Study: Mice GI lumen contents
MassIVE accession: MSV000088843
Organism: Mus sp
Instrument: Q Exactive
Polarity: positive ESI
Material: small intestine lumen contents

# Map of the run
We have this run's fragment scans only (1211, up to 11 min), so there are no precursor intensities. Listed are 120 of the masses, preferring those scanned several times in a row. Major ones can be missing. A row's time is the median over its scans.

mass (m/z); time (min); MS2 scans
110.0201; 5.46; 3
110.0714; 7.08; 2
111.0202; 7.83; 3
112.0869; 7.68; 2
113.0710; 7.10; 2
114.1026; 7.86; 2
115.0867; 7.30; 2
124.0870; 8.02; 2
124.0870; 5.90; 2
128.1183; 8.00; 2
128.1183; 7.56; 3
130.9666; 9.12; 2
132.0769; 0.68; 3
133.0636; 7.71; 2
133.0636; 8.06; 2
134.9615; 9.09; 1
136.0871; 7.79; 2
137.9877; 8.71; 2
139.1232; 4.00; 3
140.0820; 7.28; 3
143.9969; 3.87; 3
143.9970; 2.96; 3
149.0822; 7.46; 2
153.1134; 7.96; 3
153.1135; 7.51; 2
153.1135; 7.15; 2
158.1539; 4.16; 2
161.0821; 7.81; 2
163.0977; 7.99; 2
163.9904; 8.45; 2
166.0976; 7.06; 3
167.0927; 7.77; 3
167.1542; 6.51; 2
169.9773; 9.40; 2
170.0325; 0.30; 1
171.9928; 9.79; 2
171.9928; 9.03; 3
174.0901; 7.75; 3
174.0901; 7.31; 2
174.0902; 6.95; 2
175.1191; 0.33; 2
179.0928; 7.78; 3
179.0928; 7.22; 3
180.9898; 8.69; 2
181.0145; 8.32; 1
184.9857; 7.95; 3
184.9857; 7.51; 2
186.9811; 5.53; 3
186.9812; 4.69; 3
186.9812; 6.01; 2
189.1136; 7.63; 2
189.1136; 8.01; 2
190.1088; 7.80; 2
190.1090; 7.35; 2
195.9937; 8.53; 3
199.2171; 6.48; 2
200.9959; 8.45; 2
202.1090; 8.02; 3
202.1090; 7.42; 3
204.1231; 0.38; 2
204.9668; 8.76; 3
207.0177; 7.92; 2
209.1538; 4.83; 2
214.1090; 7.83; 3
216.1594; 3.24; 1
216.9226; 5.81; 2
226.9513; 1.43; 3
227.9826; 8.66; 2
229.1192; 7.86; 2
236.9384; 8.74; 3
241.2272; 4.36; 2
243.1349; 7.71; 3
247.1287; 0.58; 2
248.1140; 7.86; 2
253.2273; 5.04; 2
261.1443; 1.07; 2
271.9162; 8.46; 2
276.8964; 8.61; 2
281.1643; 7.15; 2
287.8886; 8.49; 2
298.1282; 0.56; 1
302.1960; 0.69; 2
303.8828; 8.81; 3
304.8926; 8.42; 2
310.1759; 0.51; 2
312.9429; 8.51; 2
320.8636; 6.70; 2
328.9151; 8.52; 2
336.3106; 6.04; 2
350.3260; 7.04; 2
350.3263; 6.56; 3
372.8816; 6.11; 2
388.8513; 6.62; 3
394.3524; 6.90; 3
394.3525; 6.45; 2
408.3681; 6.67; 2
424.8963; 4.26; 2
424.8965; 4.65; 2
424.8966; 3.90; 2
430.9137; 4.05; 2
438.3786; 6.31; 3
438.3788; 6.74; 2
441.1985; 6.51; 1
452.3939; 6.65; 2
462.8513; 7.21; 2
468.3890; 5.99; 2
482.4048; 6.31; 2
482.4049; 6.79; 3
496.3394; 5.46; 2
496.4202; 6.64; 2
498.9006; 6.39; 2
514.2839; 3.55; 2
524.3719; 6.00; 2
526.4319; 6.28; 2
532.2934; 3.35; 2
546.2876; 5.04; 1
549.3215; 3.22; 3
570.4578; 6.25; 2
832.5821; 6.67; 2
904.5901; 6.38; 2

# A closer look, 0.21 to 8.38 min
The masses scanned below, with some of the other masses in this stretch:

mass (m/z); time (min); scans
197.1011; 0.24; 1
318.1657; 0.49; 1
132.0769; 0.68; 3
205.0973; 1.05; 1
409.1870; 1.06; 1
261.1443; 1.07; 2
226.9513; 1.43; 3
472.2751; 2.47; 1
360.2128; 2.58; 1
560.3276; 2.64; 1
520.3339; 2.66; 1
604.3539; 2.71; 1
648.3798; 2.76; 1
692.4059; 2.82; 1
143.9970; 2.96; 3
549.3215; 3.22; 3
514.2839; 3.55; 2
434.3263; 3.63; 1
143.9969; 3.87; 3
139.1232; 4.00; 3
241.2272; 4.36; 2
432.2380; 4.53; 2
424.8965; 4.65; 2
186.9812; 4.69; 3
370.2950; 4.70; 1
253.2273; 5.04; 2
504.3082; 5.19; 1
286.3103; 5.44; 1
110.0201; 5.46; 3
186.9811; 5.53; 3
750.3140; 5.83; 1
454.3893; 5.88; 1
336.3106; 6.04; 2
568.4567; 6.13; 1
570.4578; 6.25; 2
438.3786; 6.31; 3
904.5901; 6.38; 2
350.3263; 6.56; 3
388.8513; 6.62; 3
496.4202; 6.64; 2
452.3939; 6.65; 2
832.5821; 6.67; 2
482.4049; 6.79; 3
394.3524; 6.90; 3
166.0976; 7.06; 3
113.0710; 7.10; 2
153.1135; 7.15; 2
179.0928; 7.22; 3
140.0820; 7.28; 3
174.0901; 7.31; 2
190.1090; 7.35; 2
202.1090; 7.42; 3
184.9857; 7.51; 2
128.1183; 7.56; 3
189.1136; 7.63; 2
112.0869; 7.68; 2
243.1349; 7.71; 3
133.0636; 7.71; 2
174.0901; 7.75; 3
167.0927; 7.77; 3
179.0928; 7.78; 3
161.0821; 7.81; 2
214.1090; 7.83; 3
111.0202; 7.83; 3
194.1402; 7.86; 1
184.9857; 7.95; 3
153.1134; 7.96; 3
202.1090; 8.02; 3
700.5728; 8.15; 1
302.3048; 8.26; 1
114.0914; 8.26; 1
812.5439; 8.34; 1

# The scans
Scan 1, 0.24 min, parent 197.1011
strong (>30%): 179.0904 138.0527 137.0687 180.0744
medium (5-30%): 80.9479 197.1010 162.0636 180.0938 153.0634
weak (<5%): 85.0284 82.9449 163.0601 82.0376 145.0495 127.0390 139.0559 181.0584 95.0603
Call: Likely formula C6H14N4O2 ([M+Na]+, ion C6H14N4NaO2+). (p = 0.98). Likely class: Carboxylic acids and derivatives.
Possible structures for C6H14N4O2 [M+Na]+ (probability): 0.28 Arginine, NC(N)=NCCCC(N)C(=O)O; 0.72 not listed
Peak assignments: 85.0284: C4H5O2+; 137.0687: C5H10N2NaO+; 138.0527: C5H9NNaO2+; 153.0634: C5H10N2NaO2+; 179.0904: C6H12N4NaO+; 180.0744: C6H11N3NaO2+; 197.1010: C6H14N4NaO2+ (precursor)

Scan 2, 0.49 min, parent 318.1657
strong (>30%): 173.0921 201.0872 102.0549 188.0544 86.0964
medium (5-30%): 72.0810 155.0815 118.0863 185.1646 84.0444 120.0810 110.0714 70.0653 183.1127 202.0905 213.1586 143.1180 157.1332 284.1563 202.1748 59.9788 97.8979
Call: Likely formula C13H23N3O6 ([M+H]+, ion C13H24N3O6+). (p = 0.96).
Possible structures for C13H23N3O6 [M+H]+ (probability): 0.32 Ala-Glu-Val, CC(N)C(=O)NC(CCC(=O)O)C(=O)NC(C(=O)O)C(C)C; 0.68 not listed
Peak assignments: 70.0653: C4H8N+; 72.0810: C4H10N+; 84.0444: C4H6NO+; 86.0964: C5H12N+; 102.0549: C4H8NO2+; 110.0714: C5H8N3+; 118.0863: C5H12NO2+; 120.0810: C8H10N+; 143.1180: C7H15N2O+; 155.0815: C7H11N2O2+; 157.1332: C8H17N2O+; 173.0921: C7H13N2O3+; 183.1127: C9H15N2O2+; 185.1646: C10H21N2O+; 188.0544: C7H10NO5+; 201.0872: C8H13N2O4+

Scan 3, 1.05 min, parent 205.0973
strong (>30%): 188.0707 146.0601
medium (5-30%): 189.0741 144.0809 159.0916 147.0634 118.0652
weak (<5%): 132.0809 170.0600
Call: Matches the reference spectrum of Tryptophan. Formula C11H12N2O2, ion [M+H]+, structure NC(Cc1c[nH]c2ccccc12)C(=O)O. Could also be O=C(O)CNCc1c[nH]c2ccccc12. Class: Organoheterocyclic compounds > Indoles and derivatives.
Peak assignments: 118.0652: C8H8N+; 132.0809: C9H10N+; 144.0809: C10H10N+; 146.0601: C9H8NO+; 159.0916: C10H11N2+; 170.0600: C11H8NO+; 188.0707: C11H10NO2+

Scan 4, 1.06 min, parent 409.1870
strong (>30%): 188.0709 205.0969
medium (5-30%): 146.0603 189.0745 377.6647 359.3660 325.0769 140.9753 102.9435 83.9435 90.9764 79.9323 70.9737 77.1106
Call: Comes out with scan 3, and together they fit one molecule, C11H12N2O2, as [M+H]+ there and [2M+H]+ here. [2M+H]+ of C11H12N2O2, probably Tryptophan, NC(Cc1c[nH]c2ccccc12)C(=O)O. (p = 0.77). Likely class: Indoles and derivatives. Another ion of the same compound would help confirm this.
Peak assignments: 146.0603: C9H8NO+; 188.0709: C11H10NO2+; 205.0969: C11H13N2O2+

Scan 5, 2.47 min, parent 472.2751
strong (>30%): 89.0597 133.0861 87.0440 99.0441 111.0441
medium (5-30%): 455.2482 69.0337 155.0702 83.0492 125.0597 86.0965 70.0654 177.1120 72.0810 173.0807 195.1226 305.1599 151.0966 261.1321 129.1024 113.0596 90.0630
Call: Composition C20H42NO11+; not identified further. (p = 0.97).
Peak assignments: 69.0337: C4H5O+; 83.0492: C5H7O+; 87.0440: C4H7O2+; 89.0597: C4H9O2+; 99.0441: C5H7O2+; 111.0441: C6H7O2+; 113.0596: C6H9O2+; 125.0597: C7H9O2+; 133.0861: C6H13O3+; 151.0966: C6H15O4+; 155.0702: C8H11O3+; 173.0807: C8H13O4+; 177.1120: C8H17O4+; 195.1226: C8H19O5+; 455.2482: C20H39O11+

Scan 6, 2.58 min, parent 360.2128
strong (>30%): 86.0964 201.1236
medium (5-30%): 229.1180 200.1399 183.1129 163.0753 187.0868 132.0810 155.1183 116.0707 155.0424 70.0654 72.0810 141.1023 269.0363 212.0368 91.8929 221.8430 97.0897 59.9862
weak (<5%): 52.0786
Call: Likely formula C16H29N3O6 ([M+H]+, ion C16H30N3O6+). (p = 0.92).
Possible structures for C16H29N3O6 [M+H]+ (probability): 0.10 Leu-Asp-Ile, CCC(C)C(NC(=O)C(CC(=O)O)NC(=O)C(N)CC(C)C)C(=O)O; 0.08 Ile-Asp-Ile, CCC(C)C(N)C(=O)NC(CC(=O)O)C(=O)NC(C(=O)O)C(C)CC; 0.06 Leu-Asp-Leu, CC(C)CC(N)C(=O)NC(CC(=O)O)C(=O)NC(CC(C)C)C(=O)O; 0.04 Ile-Asp-Leu, CCC(C)C(N)C(=O)NC(CC(=O)O)C(=O)NC(CC(C)C)C(=O)O; 0.72 not listed
Peak assignments: 70.0654: C4H8N+; 72.0810: C4H10N+; 86.0964: C5H12N+; 116.0707: C5H10NO2+; 132.0810: C9H10N+; 141.1023: C7H13N2O+; 155.1183: C8H15N2O+; 163.0753: C10H11O2+; 183.1129: C9H15N2O2+; 187.0868: C11H11N2O+; 200.1399: C9H18N3O2+; 201.1236: C9H17N2O3+; 229.1180: C10H17N2O4+

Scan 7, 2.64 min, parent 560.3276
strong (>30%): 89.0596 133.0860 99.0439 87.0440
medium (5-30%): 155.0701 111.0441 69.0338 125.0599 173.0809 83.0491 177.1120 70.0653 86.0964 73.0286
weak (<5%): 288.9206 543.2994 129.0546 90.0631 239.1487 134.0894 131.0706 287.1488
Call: Likely formula C24H46O13 ([M+NH4]+, ion C24H50NO13+). (p = 0.98).
Peak assignments: 69.0338: C4H5O+; 73.0286: C3H5O2+; 83.0491: C5H7O+; 87.0440: C4H7O2+; 89.0596: C4H9O2+; 99.0439: C5H7O2+; 111.0441: C6H7O2+; 125.0599: C7H9O2+; 129.0546: C6H9O3+; 133.0860: C6H13O3+; 155.0701: C8H11O3+; 173.0809: C8H13O4+; 177.1120: C8H17O4+; 543.2994: C24H47O13+

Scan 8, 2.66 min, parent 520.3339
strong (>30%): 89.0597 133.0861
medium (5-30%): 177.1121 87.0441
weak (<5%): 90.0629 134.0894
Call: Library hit: undecaethylene glycol; C22H46O12; [M+NH4]+; OCCOCCOCCOCCOCCOCCOCCOCCOCCOCCOCCO. Compound class: Organic oxygen compounds / Organooxygen compounds.
Peak assignments: 87.0441: C4H7O2+; 89.0597: C4H9O2+; 133.0861: C6H13O3+; 177.1121: C8H17O4+

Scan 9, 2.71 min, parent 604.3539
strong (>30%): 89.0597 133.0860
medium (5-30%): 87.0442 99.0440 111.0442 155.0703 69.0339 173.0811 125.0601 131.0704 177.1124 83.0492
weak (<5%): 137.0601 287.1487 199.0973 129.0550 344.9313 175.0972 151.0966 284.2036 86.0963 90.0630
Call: Likely formula C26H50O14 ([M+NH4]+, ion C26H54NO14+). (p = 0.94).
Peak assignments: 69.0339: C4H5O+; 83.0492: C5H7O+; 87.0442: C4H7O2+; 89.0597: C4H9O2+; 99.0440: C5H7O2+; 111.0442: C6H7O2+; 125.0601: C7H9O2+; 131.0704: C6H11O3+; 133.0860: C6H13O3+; 137.0601: C8H9O2+; 155.0703: C8H11O3+; 173.0811: C8H13O4+; 177.1124: C8H17O4+; 199.0973: C10H15O4+; 287.1487: C14H23O6+

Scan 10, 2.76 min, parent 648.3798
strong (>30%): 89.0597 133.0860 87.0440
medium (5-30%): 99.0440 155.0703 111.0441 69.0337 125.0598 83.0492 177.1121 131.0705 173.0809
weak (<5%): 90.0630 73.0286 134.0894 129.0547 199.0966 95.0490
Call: Likely formula C28H54O15 ([M+NH4]+, ion C28H58NO15+). (p = 0.95).
Possible structures for C28H54O15 [M+NH4]+ (probability): 0.14 OCCOCCOCCOCCOCCOCCOC1COC2C(OCCOCCOCCOCCOCCO)COC12 (in silico); 0.86 not listed
Peak assignments: 69.0337: C4H5O+; 73.0286: C3H5O2+; 83.0492: C5H7O+; 87.0440: C4H7O2+; 89.0597: C4H9O2+; 99.0440: C5H7O2+; 111.0441: C6H7O2+; 125.0598: C7H9O2+; 131.0705: C6H11O3+; 133.0860: C6H13O3+; 155.0703: C8H11O3+; 173.0809: C8H13O4+; 177.1121: C8H17O4+

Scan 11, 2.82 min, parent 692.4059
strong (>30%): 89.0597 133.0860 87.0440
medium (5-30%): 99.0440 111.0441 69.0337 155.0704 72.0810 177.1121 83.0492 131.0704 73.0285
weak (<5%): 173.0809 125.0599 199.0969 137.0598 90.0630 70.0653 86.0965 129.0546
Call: Likely formula C30H58O16 ([M+NH4]+, ion C30H62NO16+). (p = 0.95).
Peak assignments: 69.0337: C4H5O+; 73.0285: C3H5O2+; 83.0492: C5H7O+; 87.0440: C4H7O2+; 89.0597: C4H9O2+; 99.0440: C5H7O2+; 111.0441: C6H7O2+; 125.0599: C7H9O2+; 131.0704: C6H11O3+; 133.0860: C6H13O3+; 137.0598: C8H9O2+; 155.0704: C8H11O3+; 173.0809: C8H13O4+; 177.1121: C8H17O4+; 199.0969: C10H15O4+

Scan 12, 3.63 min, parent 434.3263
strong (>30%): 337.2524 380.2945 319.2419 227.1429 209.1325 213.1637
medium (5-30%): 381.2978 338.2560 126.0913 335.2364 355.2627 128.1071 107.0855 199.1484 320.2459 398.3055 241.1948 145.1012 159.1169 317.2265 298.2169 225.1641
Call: Composition C26H44NO4+; not identified further. (p = 0.93). Likely class: Steroids and steroid derivatives.
Peak assignments: 107.0855: C8H11+; 126.0913: C7H12NO+; 128.1071: C7H14NO+; 145.1012: C11H13+; 159.1169: C12H15+; 199.1484: C15H19+; 209.1325: C16H17+; 213.1637: C16H21+; 225.1641: C17H21+; 227.1429: C16H19O+; 241.1948: C18H25+; 317.2265: C24H29+; 319.2419: C24H31+; 335.2364: C24H31O+; 337.2524: C24H33O+; 355.2627: C24H35O2+; 380.2945: C26H38NO+; 398.3055: C26H40NO2+

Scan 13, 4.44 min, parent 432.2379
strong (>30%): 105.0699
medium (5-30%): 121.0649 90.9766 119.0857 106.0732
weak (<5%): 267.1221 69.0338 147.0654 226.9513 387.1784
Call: Likely formula C24H30O6 ([M+NH4]+, ion C24H34NO6+). (p = 0.96).
Peak assignments: 69.0338: C4H5O+; 105.0699: C8H9+; 119.0857: C9H11+; 121.0649: C8H9O+; 147.0654: C6H11O4+; 267.1221: C14H19O5+

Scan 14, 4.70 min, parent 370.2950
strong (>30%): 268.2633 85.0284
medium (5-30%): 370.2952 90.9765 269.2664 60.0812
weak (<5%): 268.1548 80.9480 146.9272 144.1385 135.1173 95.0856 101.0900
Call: Composition C21H40NO4+; not identified further. (p = 0.99). Likely class: Fatty Acyls.
Peak assignments: 60.0812: C3H10N+; 85.0284: C4H5O2+; 268.2633: C17H34NO+; 370.2952: C21H40NO4+ (precursor)

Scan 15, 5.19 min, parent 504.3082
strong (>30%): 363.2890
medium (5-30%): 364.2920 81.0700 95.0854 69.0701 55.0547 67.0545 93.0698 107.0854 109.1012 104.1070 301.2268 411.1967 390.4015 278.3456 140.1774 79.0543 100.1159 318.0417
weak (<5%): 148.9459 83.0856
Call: LPE 20:3, C25H46NO7P, [M+H]+; lysophosphatidylethanolamine by its class-specific fragments.
Peak assignments: 55.0547: C4H7+; 67.0545: C5H7+; 69.0701: C5H9+; 79.0543: C6H7+; 81.0700: C6H9+; 83.0856: C6H11+; 93.0698: C7H9+; 95.0854: C7H11+; 107.0854: C8H11+; 109.1012: C8H13+; 363.2890: C23H39O3+

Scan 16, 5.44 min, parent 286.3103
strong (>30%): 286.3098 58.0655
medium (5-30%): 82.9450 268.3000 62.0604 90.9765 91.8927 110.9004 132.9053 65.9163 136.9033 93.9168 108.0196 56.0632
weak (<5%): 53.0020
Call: Composition C18H40NO+; not identified further.

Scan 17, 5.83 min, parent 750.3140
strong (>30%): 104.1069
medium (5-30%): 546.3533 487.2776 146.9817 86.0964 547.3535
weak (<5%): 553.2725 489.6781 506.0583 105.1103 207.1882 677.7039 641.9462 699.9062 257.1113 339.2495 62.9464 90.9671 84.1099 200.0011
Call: Level 4: C39H43ClF3N7O3 | [M+H]+.
Peak assignments: 86.0964: C5H12N+; 104.1069: C5H14NO+; 506.0583: C23H11ClF2N7O3+; 547.3535: C35H43N6+

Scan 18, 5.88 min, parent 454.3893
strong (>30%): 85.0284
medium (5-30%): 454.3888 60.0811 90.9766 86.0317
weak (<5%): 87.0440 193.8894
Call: Composition C27H52NO4+; not identified further. (p = 1.00). Likely class: Fatty Acyls.
Peak assignments: 60.0811: C3H10N+; 85.0284: C4H5O2+; 87.0440: C4H7O2+; 454.3888: C27H52NO4+ (precursor)

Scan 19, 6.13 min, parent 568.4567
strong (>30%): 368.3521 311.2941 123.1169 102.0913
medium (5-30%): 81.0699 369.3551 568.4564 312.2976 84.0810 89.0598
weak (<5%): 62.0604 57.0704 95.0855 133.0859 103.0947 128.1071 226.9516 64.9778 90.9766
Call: Likely formula C33H61NO6 ([M+H]+, ion C33H62NO6+). (p = 0.95). Likely class: Fatty Acyls.
Possible structures for C33H61NO6 [M+H]+ (probability): 0.22 CCCCCCCCCCCCCCCCCC(=O)OCCN1C(C)(C)CC(OC(=O)CCC(=O)O)CC1(C)C (in silico); 0.78 not listed
Peak assignments: 57.0704: C4H9+; 62.0604: C2H8NO+; 81.0699: C6H9+; 84.0810: C5H10N+; 95.0855: C7H11+; 102.0913: C5H12NO+; 123.1169: C9H15+; 311.2941: C20H39O2+; 368.3521: C23H46NO2+; 568.4564: C33H62NO6+ (precursor)

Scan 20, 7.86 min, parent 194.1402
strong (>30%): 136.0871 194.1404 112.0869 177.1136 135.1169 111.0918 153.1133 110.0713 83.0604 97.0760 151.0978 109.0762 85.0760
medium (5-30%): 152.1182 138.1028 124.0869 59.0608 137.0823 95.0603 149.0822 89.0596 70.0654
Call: Ion formula probably C9H16N5+. (p = 0.57).
Peak assignments: 59.0608: C2H7N2+; 70.0654: C4H8N+; 83.0604: C4H7N2+; 85.0760: C4H9N2+; 95.0603: C5H7N2+; 97.0760: C5H9N2+; 109.0762: C6H9N2+; 110.0713: C5H8N3+; 111.0918: C6H11N2+; 112.0869: C5H10N3+; 124.0869: C6H10N3+; 136.0871: C7H10N3+; 137.0823: C6H9N4+; 138.1028: C7H12N3+; 149.0822: C7H9N4+; 151.0978: C7H11N4+; 152.1182: C8H14N3+; 153.1133: C7H13N4+; 194.1404: C9H16N5+ (precursor)

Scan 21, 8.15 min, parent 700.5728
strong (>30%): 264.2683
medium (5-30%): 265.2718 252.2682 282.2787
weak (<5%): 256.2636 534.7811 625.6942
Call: hexosylceramide; HexCer 18:1;O2/16:0; C40H77NO8; [M+H]+. Double-bond positions are not determined.
Peak assignments: 252.2682: C17H34N+; 264.2683: C18H34N+; 282.2787: C18H36NO+

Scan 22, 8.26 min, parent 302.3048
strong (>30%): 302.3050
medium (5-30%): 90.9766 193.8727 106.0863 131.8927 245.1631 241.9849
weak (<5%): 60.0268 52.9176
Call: Ion formula probably C18H40NO2+.

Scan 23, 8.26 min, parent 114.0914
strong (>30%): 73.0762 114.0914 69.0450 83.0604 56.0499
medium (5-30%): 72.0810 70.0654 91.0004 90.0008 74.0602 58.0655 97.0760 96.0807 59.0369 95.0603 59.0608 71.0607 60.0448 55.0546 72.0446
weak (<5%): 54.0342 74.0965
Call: Likely formula C6H11NO ([M+H]+, ion C6H12NO+).

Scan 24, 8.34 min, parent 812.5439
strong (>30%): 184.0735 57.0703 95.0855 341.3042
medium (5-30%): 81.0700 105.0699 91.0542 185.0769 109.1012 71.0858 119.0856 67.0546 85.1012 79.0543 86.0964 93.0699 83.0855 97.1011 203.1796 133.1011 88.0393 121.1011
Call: Likely the lipid PS 38:4 (C44H78NO10P, [M+H]+). (p = 0.89).
Peak assignments: 57.0703: C4H9+; 67.0546: C5H7+; 71.0858: C5H11+; 79.0543: C6H7+; 81.0700: C6H9+; 83.0855: C6H11+; 85.1012: C6H13+; 86.0964: C5H12N+; 88.0393: C3H6NO2+; 91.0542: C7H7+; 93.0699: C7H9+; 95.0855: C7H11+; 97.1011: C7H13+; 105.0699: C8H9+; 109.1012: C8H13+; 119.0856: C9H11+; 121.1011: C9H13+; 133.1011: C10H13+; 184.0735: C5H15NO4P+; 203.1796: C15H23+; 341.3042: C21H41O3+

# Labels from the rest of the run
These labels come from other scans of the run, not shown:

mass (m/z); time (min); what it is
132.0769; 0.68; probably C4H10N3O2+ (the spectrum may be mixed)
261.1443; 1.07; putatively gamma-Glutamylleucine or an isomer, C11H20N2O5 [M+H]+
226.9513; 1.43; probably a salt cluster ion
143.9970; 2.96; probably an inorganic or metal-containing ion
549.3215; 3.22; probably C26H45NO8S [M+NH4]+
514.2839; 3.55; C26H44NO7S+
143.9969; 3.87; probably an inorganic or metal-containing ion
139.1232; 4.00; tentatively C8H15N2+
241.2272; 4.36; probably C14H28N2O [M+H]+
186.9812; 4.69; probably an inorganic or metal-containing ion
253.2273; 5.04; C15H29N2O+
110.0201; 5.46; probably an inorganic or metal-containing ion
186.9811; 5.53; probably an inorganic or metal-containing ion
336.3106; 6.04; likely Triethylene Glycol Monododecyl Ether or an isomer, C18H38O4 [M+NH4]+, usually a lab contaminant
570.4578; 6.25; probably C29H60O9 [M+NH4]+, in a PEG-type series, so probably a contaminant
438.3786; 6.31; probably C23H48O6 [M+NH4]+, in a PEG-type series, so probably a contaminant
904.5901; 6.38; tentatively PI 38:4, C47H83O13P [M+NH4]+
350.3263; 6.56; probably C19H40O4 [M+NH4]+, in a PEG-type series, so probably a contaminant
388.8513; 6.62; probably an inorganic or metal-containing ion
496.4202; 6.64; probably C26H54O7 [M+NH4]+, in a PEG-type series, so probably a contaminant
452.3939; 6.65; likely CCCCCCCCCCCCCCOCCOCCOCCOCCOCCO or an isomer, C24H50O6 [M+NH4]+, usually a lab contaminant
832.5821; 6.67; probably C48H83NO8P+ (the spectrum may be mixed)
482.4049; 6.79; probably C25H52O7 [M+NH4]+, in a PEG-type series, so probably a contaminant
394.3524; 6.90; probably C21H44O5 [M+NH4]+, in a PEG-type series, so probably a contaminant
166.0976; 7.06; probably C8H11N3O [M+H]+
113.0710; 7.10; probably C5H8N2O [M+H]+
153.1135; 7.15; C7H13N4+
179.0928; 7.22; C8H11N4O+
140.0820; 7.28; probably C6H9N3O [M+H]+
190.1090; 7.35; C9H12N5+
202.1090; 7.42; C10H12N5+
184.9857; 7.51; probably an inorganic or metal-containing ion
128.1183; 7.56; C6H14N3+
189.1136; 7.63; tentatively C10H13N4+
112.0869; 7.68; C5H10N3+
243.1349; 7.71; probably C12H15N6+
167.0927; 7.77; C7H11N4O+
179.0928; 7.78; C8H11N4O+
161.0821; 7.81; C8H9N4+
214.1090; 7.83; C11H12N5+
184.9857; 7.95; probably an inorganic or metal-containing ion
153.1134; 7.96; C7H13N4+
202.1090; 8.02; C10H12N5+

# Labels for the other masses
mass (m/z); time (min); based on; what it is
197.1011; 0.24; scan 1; probably C6H14N4O2 [M+Na]+
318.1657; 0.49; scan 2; probably C13H23N3O6 [M+H]+
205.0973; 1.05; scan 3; putatively Tryptophan or an isomer, C11H12N2O2 [M+H]+
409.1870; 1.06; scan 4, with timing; probably [2M+H]+ of the molecule that gives 205.0973 (putatively Tryptophan or an isomer)
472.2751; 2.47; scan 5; C20H42NO11+
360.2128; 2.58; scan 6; probably C16H29N3O6 [M+H]+
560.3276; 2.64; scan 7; probably C24H46O13 [M+NH4]+
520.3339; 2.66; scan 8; putatively undecaethylene glycol, C22H46O12 [M+NH4]+, usually a lab contaminant
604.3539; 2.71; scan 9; probably C26H50O14 [M+NH4]+
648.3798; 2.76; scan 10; probably C28H54O15 [M+NH4]+
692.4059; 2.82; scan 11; probably C30H58O16 [M+NH4]+
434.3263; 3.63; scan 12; C26H44NO4+
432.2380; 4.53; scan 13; probably C24H30O6 [M+NH4]+
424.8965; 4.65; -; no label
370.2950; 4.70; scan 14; C21H40NO4+
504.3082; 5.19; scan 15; LPE 20:3, C25H46NO7P [M+H]+
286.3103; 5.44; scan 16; probably C18H40NO+
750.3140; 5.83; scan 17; probably C39H43ClF3N7O3 [M+H]+
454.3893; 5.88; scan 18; C27H52NO4+
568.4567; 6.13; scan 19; probably C33H61NO6 [M+H]+
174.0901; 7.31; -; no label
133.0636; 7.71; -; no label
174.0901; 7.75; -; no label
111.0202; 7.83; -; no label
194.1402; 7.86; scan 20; tentatively C9H16N5+
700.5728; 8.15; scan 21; HexCer 18:1;O2/16:0, C40H77NO8 [M+H]+
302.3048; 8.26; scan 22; tentatively C18H40NO2+
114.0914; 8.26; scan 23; probably C6H11NO [M+H]+
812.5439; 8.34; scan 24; likely PS 38:4, C44H78NO10P [M+H]+

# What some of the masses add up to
- At 1.05 min, 2 masses probably come from one molecule, putatively Tryptophan or an isomer (C11H12N2O2): 205.0973 [M+H]+ and 409.1870 [2M+H]+.